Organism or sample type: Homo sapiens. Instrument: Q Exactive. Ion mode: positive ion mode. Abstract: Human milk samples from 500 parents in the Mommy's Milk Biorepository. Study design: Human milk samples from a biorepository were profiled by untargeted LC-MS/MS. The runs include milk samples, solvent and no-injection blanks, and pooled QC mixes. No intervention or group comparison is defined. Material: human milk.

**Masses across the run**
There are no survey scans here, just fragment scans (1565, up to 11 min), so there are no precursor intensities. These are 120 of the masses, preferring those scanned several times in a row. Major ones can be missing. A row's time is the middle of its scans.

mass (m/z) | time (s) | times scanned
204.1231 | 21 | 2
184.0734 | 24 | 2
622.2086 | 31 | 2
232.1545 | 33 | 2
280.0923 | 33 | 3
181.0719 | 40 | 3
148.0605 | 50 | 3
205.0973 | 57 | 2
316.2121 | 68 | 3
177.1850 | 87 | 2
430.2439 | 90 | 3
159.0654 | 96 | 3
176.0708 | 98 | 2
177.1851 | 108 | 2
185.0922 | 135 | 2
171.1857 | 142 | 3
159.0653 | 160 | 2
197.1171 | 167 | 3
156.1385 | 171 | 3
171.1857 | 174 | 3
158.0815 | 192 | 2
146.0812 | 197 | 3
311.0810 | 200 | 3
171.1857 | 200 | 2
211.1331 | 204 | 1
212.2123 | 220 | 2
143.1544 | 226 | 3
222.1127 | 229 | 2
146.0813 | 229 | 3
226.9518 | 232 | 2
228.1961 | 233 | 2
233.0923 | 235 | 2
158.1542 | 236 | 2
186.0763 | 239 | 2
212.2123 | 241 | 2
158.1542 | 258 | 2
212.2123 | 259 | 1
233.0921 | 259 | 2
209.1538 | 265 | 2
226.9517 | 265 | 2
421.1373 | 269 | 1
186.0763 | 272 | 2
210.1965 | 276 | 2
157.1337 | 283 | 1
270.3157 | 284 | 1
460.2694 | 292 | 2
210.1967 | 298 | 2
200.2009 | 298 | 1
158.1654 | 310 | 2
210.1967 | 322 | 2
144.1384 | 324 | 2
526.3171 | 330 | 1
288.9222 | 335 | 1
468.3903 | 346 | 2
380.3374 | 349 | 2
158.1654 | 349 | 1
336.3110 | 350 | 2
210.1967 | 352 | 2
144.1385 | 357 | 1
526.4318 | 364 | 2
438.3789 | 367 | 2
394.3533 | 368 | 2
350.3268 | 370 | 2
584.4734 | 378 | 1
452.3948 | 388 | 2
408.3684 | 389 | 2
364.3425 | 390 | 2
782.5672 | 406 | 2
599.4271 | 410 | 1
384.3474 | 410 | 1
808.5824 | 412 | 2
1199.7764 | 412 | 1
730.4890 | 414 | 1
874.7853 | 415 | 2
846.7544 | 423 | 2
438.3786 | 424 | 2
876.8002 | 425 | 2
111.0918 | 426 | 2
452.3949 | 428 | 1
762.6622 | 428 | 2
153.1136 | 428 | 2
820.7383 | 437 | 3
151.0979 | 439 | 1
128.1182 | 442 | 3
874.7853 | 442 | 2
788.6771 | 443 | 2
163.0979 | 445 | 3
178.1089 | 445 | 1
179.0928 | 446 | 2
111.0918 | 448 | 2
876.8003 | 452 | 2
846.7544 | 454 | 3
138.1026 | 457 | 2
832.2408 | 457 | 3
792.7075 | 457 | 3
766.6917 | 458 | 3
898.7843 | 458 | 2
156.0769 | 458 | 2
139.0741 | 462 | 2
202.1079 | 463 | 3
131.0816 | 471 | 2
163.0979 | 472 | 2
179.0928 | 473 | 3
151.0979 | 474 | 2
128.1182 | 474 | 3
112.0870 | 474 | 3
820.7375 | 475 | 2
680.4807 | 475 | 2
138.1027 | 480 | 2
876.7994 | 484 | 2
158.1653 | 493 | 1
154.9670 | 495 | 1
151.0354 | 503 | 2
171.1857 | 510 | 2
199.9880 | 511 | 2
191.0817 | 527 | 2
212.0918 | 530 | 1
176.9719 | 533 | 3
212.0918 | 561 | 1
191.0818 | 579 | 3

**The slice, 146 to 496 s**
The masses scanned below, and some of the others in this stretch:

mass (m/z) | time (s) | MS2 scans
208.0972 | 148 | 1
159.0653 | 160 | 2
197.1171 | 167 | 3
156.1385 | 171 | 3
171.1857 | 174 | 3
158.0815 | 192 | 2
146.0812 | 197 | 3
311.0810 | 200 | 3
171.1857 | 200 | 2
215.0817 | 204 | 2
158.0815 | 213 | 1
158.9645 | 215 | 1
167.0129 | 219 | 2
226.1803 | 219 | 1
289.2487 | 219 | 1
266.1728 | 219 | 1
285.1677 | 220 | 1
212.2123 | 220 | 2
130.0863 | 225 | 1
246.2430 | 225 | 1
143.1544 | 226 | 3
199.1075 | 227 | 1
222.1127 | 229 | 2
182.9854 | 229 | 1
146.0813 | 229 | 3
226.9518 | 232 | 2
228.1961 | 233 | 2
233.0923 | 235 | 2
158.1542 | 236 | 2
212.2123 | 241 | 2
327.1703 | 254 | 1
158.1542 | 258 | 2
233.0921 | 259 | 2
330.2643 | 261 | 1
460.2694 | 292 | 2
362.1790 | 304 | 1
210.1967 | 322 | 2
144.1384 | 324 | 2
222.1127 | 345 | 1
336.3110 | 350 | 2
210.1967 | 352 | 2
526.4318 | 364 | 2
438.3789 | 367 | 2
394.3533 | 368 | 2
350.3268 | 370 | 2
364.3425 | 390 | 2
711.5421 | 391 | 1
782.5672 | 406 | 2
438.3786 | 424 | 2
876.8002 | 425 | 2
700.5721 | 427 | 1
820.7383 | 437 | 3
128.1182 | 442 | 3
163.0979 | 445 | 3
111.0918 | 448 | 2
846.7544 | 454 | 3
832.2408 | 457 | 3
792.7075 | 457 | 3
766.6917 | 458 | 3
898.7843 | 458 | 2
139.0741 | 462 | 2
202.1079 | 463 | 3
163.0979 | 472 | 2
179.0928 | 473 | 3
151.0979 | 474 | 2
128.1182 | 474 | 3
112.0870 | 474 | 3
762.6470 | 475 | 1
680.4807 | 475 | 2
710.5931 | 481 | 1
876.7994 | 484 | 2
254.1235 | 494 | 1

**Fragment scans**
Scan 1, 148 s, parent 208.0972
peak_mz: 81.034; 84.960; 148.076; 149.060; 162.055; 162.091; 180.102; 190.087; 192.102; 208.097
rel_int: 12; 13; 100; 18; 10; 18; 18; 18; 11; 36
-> The ion is C11H14NO3+. (p = 1.00).
Peak assignments:
m/z 81.034 C5H5O+ loss of C6H9NO2
m/z 148.076 C9H10NO+ loss of C2H4O2
m/z 149.060 C9H9O2+ loss of C2H5NO
m/z 162.055 C9H8NO2+ loss of C2H6O
m/z 162.091 C10H12NO+ loss of CH2O2
m/z 180.102 C10H14NO2+ loss of CO
m/z 190.087 C11H12NO2+ loss of H2O
m/z 208.097 C11H14NO3+ precursor
Possible structures for C11H13NO3 [M+H]+ (probability):
N-acetylphenylalanine, CC(=O)NC(Cc1ccccc1)C(=O)O 0.07
1-(4H-furo[3,2-b]pyrrol-2-yl)propyl acetate, CCC(OC(C)=O)c1cc2[nH]ccc2o1 0.05
something else 0.88

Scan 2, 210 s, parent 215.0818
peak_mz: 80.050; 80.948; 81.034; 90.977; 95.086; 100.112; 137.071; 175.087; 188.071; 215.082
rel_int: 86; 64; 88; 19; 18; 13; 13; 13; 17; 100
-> The ion is C12H11N2O2+. This scan alone may not settle the call. (p = 0.96).
Peak assignments:
m/z 80.050 C5H6N+ loss of C7H5NO2
m/z 81.034 C5H5O+ loss of C7H6N2O
m/z 188.071 C11H10NO2+ loss of HCN
m/z 215.082 C12H11N2O2+ precursor

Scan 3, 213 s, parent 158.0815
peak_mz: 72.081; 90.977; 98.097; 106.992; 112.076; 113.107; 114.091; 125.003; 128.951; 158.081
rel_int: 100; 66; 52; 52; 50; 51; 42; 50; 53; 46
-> C7H12NO3+; most likely C7H11NO3 as [M+H]+. No structure assigned.

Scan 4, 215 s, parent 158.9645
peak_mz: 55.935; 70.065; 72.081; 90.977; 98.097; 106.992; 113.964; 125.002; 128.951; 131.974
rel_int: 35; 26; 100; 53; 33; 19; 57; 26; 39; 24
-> Unknown.

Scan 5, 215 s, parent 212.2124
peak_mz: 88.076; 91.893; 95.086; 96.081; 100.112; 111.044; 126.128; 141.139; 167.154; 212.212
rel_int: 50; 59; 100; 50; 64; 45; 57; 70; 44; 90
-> Tentative composition C12H26N3+. This scan alone may not settle the call.

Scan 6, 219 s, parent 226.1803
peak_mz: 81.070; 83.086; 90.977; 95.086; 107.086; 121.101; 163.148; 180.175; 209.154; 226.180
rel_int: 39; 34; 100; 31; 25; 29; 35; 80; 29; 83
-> Tentative composition C13H24NO2+. (p = 0.88).
Peak assignments:
m/z 81.070 C6H9+ loss of C7H15NO2
m/z 83.086 C6H11+ loss of C7H13NO2
m/z 95.086 C7H11+ loss of C6H13NO2
m/z 107.086 C8H11+ loss of C5H13NO2
m/z 121.101 C9H13+ loss of C4H11NO2
m/z 163.148 C12H19+ loss of CH5NO2
m/z 180.175 C12H22N+ loss of CH2O2
m/z 209.154 C13H21O2+ loss of NH3
m/z 226.180 C13H24NO2+ precursor

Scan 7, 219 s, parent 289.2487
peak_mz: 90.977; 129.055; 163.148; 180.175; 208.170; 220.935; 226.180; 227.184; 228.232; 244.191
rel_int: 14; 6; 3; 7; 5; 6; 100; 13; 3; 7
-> Tentative composition C15H33N2O3+. (p = 0.61).
Peak assignments:
m/z 129.055 C6H9O3+
m/z 180.175 C12H22N+
m/z 208.170 C13H22NO+
m/z 226.180 C13H24NO2+
m/z 244.191 C13H26NO3+ loss of C2H7N

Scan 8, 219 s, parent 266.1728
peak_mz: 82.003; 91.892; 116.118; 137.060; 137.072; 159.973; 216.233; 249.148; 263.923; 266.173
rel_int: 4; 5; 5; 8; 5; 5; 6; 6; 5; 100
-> Tentative composition C13H25NNaO3+. Another ion of the same compound would help confirm this.

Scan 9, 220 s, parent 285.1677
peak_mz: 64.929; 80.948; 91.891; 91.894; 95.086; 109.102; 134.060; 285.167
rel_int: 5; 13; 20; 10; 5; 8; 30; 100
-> By mass alone: 109.102 C8H13+, 95.086 C7H11+.

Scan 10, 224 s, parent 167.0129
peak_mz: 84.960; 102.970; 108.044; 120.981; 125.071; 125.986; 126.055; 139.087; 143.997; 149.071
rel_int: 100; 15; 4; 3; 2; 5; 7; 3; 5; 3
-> Reads as calcium adduct ion (CaC5H7N2O2+). (p = 0.65)

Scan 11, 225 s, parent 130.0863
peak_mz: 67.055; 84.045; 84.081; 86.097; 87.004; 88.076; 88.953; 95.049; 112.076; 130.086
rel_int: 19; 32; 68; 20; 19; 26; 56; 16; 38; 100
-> C6H12NO2+; most likely C6H11NO2 as [M+H]+. No structure assigned. (p = 0.80).
Peak assignments:
m/z 67.055 C5H7+ loss of CH5NO2
m/z 84.045 C4H6NO+ loss of C2H6O
m/z 84.081 C5H10N+ loss of CH2O2
m/z 86.097 C5H12N+ loss of CO2
m/z 88.076 C4H10NO+ loss of C2H2O
m/z 95.049 C6H7O+ loss of H2O + NH3
m/z 112.076 C6H10NO+ loss of H2O
m/z 130.086 C6H12NO2+ precursor

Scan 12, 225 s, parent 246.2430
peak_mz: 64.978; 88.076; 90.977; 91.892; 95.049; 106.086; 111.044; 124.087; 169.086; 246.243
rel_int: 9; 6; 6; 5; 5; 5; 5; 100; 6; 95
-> Tentative composition C14H32NO2+.

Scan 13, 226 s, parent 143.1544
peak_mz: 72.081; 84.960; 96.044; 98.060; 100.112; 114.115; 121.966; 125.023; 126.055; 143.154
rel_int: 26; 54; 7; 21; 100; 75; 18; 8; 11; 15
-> C8H19N2+; most likely C8H18N2 as [M+H]+. No structure assigned. (p = 0.72).
Peak assignments:
m/z 72.081 C4H10N+ loss of C4H9N
m/z 100.112 C6H14N+ loss of C2H5N
m/z 143.154 C8H19N2+ precursor

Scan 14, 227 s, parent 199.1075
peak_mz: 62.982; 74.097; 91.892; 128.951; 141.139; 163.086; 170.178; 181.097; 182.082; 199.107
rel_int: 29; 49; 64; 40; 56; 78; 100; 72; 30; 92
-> Tentative composition C9H15N2O3+.

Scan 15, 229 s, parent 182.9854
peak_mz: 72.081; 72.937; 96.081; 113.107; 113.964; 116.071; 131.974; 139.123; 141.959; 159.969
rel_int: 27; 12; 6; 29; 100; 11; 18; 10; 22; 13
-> Reads as inorganic or metal-containing ion. (p = 0.80)

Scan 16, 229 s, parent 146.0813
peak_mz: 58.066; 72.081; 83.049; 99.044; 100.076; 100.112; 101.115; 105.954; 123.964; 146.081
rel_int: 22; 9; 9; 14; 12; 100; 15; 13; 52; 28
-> Tentative composition C6H12NO3+. Much of the strong signal is not assigned to this ion.

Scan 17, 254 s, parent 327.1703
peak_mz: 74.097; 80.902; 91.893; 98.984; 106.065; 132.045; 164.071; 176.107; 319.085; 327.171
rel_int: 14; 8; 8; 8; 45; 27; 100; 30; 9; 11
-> C19H23N2O3+; most likely C19H22N2O3 as [M+H]+. No structure assigned. (p = 0.96). Class: Benzene and substituted derivatives.
Peak assignments:
m/z 74.097 C4H12N+
m/z 106.065 C7H8N+
m/z 132.045 C8H6NO+ loss of C11H17NO2
m/z 164.071 C9H10NO2+ loss of C10H13NO
m/z 176.107 C11H14NO+ loss of C8H9NO2
m/z 327.171 C19H23N2O3+ precursor
Possible structures for C19H22N2O3 [M+H]+ (probability):
COC(=O)Nc1ccc(Cc2ccc(NC(=O)C(C)C)cc2)cc1 0.44
something else 0.56

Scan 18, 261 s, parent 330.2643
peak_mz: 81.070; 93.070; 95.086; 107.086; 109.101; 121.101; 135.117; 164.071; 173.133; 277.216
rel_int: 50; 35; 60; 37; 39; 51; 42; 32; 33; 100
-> C18H36NO4+; most likely C18H32O4 as [M+NH4]+. No structure assigned. (p = 0.91).
Peak assignments:
m/z 81.070 C6H9+
m/z 93.070 C7H9+
m/z 95.086 C7H11+
m/z 107.086 C8H11+
m/z 109.101 C8H13+
m/z 121.101 C9H13+
m/z 135.117 C10H15+
m/z 173.133 C13H17+
m/z 277.216 C18H29O2+ loss of 2 H2O + NH3

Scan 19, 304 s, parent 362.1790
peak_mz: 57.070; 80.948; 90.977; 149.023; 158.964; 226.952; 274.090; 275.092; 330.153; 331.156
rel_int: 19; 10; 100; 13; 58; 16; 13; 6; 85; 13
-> Precursor loses CH4O to 330.153. By mass alone: 57.070 C4H9+.

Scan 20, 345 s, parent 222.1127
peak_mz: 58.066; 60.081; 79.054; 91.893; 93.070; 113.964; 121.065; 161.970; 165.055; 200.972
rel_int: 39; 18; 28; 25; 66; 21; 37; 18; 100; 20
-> C12H16NO3+; most likely C12H15NO3 as [M+H]+. No structure assigned. (p = 0.74).
Peak assignments:
m/z 58.066 C3H8N+ loss of C9H8O3
m/z 60.081 C3H10N+ loss of C9H6O3
m/z 79.054 C6H7+ loss of C6H9NO3
m/z 93.070 C7H9+ loss of C5H7NO3
m/z 121.065 C8H9O+ loss of C4H7NO2
m/z 165.055 C9H9O3+ loss of C3H7N

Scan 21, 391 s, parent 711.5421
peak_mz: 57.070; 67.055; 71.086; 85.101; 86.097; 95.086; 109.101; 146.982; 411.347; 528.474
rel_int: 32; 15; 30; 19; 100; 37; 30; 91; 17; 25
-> By mass alone: 109.101 C8H13+, 95.086 C7H11+, 86.097 C5H12N+, 85.101 C6H13+, 71.086 C5H11+, 67.055 C5H7+. Often a marker: 86.097 (leucine or isoleucine immonium); isomers are possible. Candidate ion formulas, none certain: C38H77N2NaO6P+, score 0.38.

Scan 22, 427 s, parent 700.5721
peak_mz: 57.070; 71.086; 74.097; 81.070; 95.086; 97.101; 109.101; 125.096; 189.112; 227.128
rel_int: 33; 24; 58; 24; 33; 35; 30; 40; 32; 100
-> The ion is C40H78NO8+. (p = 0.98). Class: Glycerolipids.
Peak assignments:
m/z 57.070 C4H9+
m/z 71.086 C5H11+
m/z 81.070 C6H9+
m/z 95.086 C7H11+
m/z 97.101 C7H13+
m/z 109.101 C8H13+
m/z 125.096 C8H13O+
m/z 189.112 C9H17O4+
m/z 227.128 C12H19O4+

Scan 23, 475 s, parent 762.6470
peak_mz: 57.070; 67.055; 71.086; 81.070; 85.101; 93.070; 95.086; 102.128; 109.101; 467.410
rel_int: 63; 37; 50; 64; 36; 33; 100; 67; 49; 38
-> By mass alone: 109.101 C8H13+, 102.128 C6H16N+, 95.086 C7H11+, 93.070 C7H9+, 85.101 C6H13+, 81.070 C6H9+, 71.086 C5H11+, 67.055 C5H7+, 57.070 C4H9+.

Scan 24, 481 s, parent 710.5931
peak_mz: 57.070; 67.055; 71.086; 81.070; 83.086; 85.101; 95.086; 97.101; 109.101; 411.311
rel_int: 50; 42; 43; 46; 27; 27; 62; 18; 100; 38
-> Tentative composition C42H80NO7+.
Peak assignments:
m/z 57.070 C4H9+
m/z 67.055 C5H7+
m/z 71.086 C5H11+
m/z 81.070 C6H9+
m/z 83.086 C6H11+
m/z 85.101 C6H13+
m/z 95.086 C7H11+
m/z 97.101 C7H13+
m/z 109.101 C8H13+
m/z 411.311 C24H43O5+

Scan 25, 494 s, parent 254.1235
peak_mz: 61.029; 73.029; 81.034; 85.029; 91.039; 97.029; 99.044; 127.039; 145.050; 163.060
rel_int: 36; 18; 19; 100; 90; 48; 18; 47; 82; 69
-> C9H20NO7+; most likely C9H16O7 as [M+NH4]+. No structure assigned. (p = 0.95).
Peak assignments:
m/z 61.029 C2H5O2+ loss of C7H15NO5
m/z 73.029 C3H5O2+ loss of C6H15NO5
m/z 81.034 C5H5O+
m/z 85.029 C4H5O2+
m/z 91.039 C3H7O3+ loss of C6H13NO4
m/z 97.029 C5H5O2+
m/z 99.044 C5H7O2+
m/z 127.039 C6H7O3+
m/z 145.050 C6H9O4+
m/z 163.060 C6H11O5+ loss of C3H9NO2
Possible structures for C9H16O7 [M+NH4]+ (probability):
CC(=O)COC1OC(CO)C(O)C(O)C1O 0.14
2-(hydroxymethyl)-6-(oxiran-2-ylmethoxy)oxane-3,4,5-triol, OCC1OC(OCC2CO2)C(O)C(O)C1O 0.08
COC1COC2C(O1)OC(CO)C(O)C2O 0.03
something else 0.75

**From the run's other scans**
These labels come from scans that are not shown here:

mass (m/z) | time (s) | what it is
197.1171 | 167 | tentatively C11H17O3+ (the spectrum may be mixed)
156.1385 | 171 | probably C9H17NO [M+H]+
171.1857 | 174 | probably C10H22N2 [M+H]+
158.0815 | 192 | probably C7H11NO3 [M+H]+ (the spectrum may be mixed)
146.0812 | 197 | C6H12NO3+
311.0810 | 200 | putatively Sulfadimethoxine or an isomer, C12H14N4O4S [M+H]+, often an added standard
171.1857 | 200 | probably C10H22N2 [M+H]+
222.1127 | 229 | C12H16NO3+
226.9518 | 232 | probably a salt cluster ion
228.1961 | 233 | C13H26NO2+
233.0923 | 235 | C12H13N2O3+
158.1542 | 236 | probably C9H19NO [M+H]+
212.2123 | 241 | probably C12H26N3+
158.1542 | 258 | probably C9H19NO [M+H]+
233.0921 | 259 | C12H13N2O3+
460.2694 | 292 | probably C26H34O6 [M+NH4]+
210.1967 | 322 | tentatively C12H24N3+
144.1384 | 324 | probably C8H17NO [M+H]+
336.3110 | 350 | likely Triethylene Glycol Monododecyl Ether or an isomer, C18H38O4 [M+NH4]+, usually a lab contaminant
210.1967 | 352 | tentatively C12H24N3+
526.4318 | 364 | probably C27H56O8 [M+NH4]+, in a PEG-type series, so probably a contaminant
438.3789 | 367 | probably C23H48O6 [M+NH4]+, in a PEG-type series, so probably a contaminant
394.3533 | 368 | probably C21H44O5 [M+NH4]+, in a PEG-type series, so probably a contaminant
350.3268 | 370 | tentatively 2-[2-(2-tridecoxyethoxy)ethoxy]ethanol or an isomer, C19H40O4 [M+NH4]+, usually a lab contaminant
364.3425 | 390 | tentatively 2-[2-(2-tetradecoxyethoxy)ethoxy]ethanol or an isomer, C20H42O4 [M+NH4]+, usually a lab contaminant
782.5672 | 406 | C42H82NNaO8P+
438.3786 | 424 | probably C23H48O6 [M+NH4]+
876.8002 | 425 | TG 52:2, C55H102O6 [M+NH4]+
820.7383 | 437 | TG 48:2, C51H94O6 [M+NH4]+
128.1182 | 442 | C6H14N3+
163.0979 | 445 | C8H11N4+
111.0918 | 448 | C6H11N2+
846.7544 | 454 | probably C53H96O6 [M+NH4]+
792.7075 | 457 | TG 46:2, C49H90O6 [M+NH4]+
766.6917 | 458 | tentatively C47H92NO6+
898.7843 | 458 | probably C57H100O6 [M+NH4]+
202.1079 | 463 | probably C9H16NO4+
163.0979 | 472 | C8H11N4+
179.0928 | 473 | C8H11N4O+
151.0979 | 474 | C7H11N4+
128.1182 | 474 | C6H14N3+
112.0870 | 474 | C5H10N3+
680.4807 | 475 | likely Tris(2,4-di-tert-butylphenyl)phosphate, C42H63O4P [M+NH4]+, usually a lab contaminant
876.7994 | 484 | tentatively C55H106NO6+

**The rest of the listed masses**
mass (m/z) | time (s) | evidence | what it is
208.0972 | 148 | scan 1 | C11H14NO3+
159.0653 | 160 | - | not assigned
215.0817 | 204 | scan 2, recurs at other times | probably C12H11N2O2+ (perhaps background, or a peak's tail)
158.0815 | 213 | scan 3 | probably C7H11NO3 [M+H]+
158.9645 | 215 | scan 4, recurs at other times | not assigned (perhaps background, or a peak's tail)
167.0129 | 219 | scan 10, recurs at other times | probably a calcium adduct ion (perhaps background, or a peak's tail)
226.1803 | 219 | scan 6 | tentatively C13H24NO2+
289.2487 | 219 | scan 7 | tentatively C15H33N2O3+
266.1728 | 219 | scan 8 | tentatively C13H25NNaO3+
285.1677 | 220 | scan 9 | not assigned
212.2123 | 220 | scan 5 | tentatively C12H26N3+
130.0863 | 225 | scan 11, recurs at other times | probably C6H11NO2 [M+H]+ (perhaps background, or a peak's tail)
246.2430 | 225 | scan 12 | tentatively C14H32NO2+
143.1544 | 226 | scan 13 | probably C8H18N2 [M+H]+
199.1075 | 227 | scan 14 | tentatively C9H15N2O3+
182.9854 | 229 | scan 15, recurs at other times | probably an inorganic or metal-containing ion (perhaps background, or a peak's tail)
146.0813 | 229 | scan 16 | tentatively C6H12NO3+ (the spectrum may be mixed)
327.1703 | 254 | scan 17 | probably C19H22N2O3 [M+H]+
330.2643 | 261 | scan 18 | probably C18H32O4 [M+NH4]+
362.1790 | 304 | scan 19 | not assigned
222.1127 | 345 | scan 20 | probably C12H15NO3 [M+H]+
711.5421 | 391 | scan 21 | not assigned
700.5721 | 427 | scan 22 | C40H78NO8+
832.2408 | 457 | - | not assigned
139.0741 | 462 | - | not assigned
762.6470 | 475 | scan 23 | not assigned
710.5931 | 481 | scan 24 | tentatively C42H80NO7+
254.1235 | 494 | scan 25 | probably C9H16O7 [M+NH4]+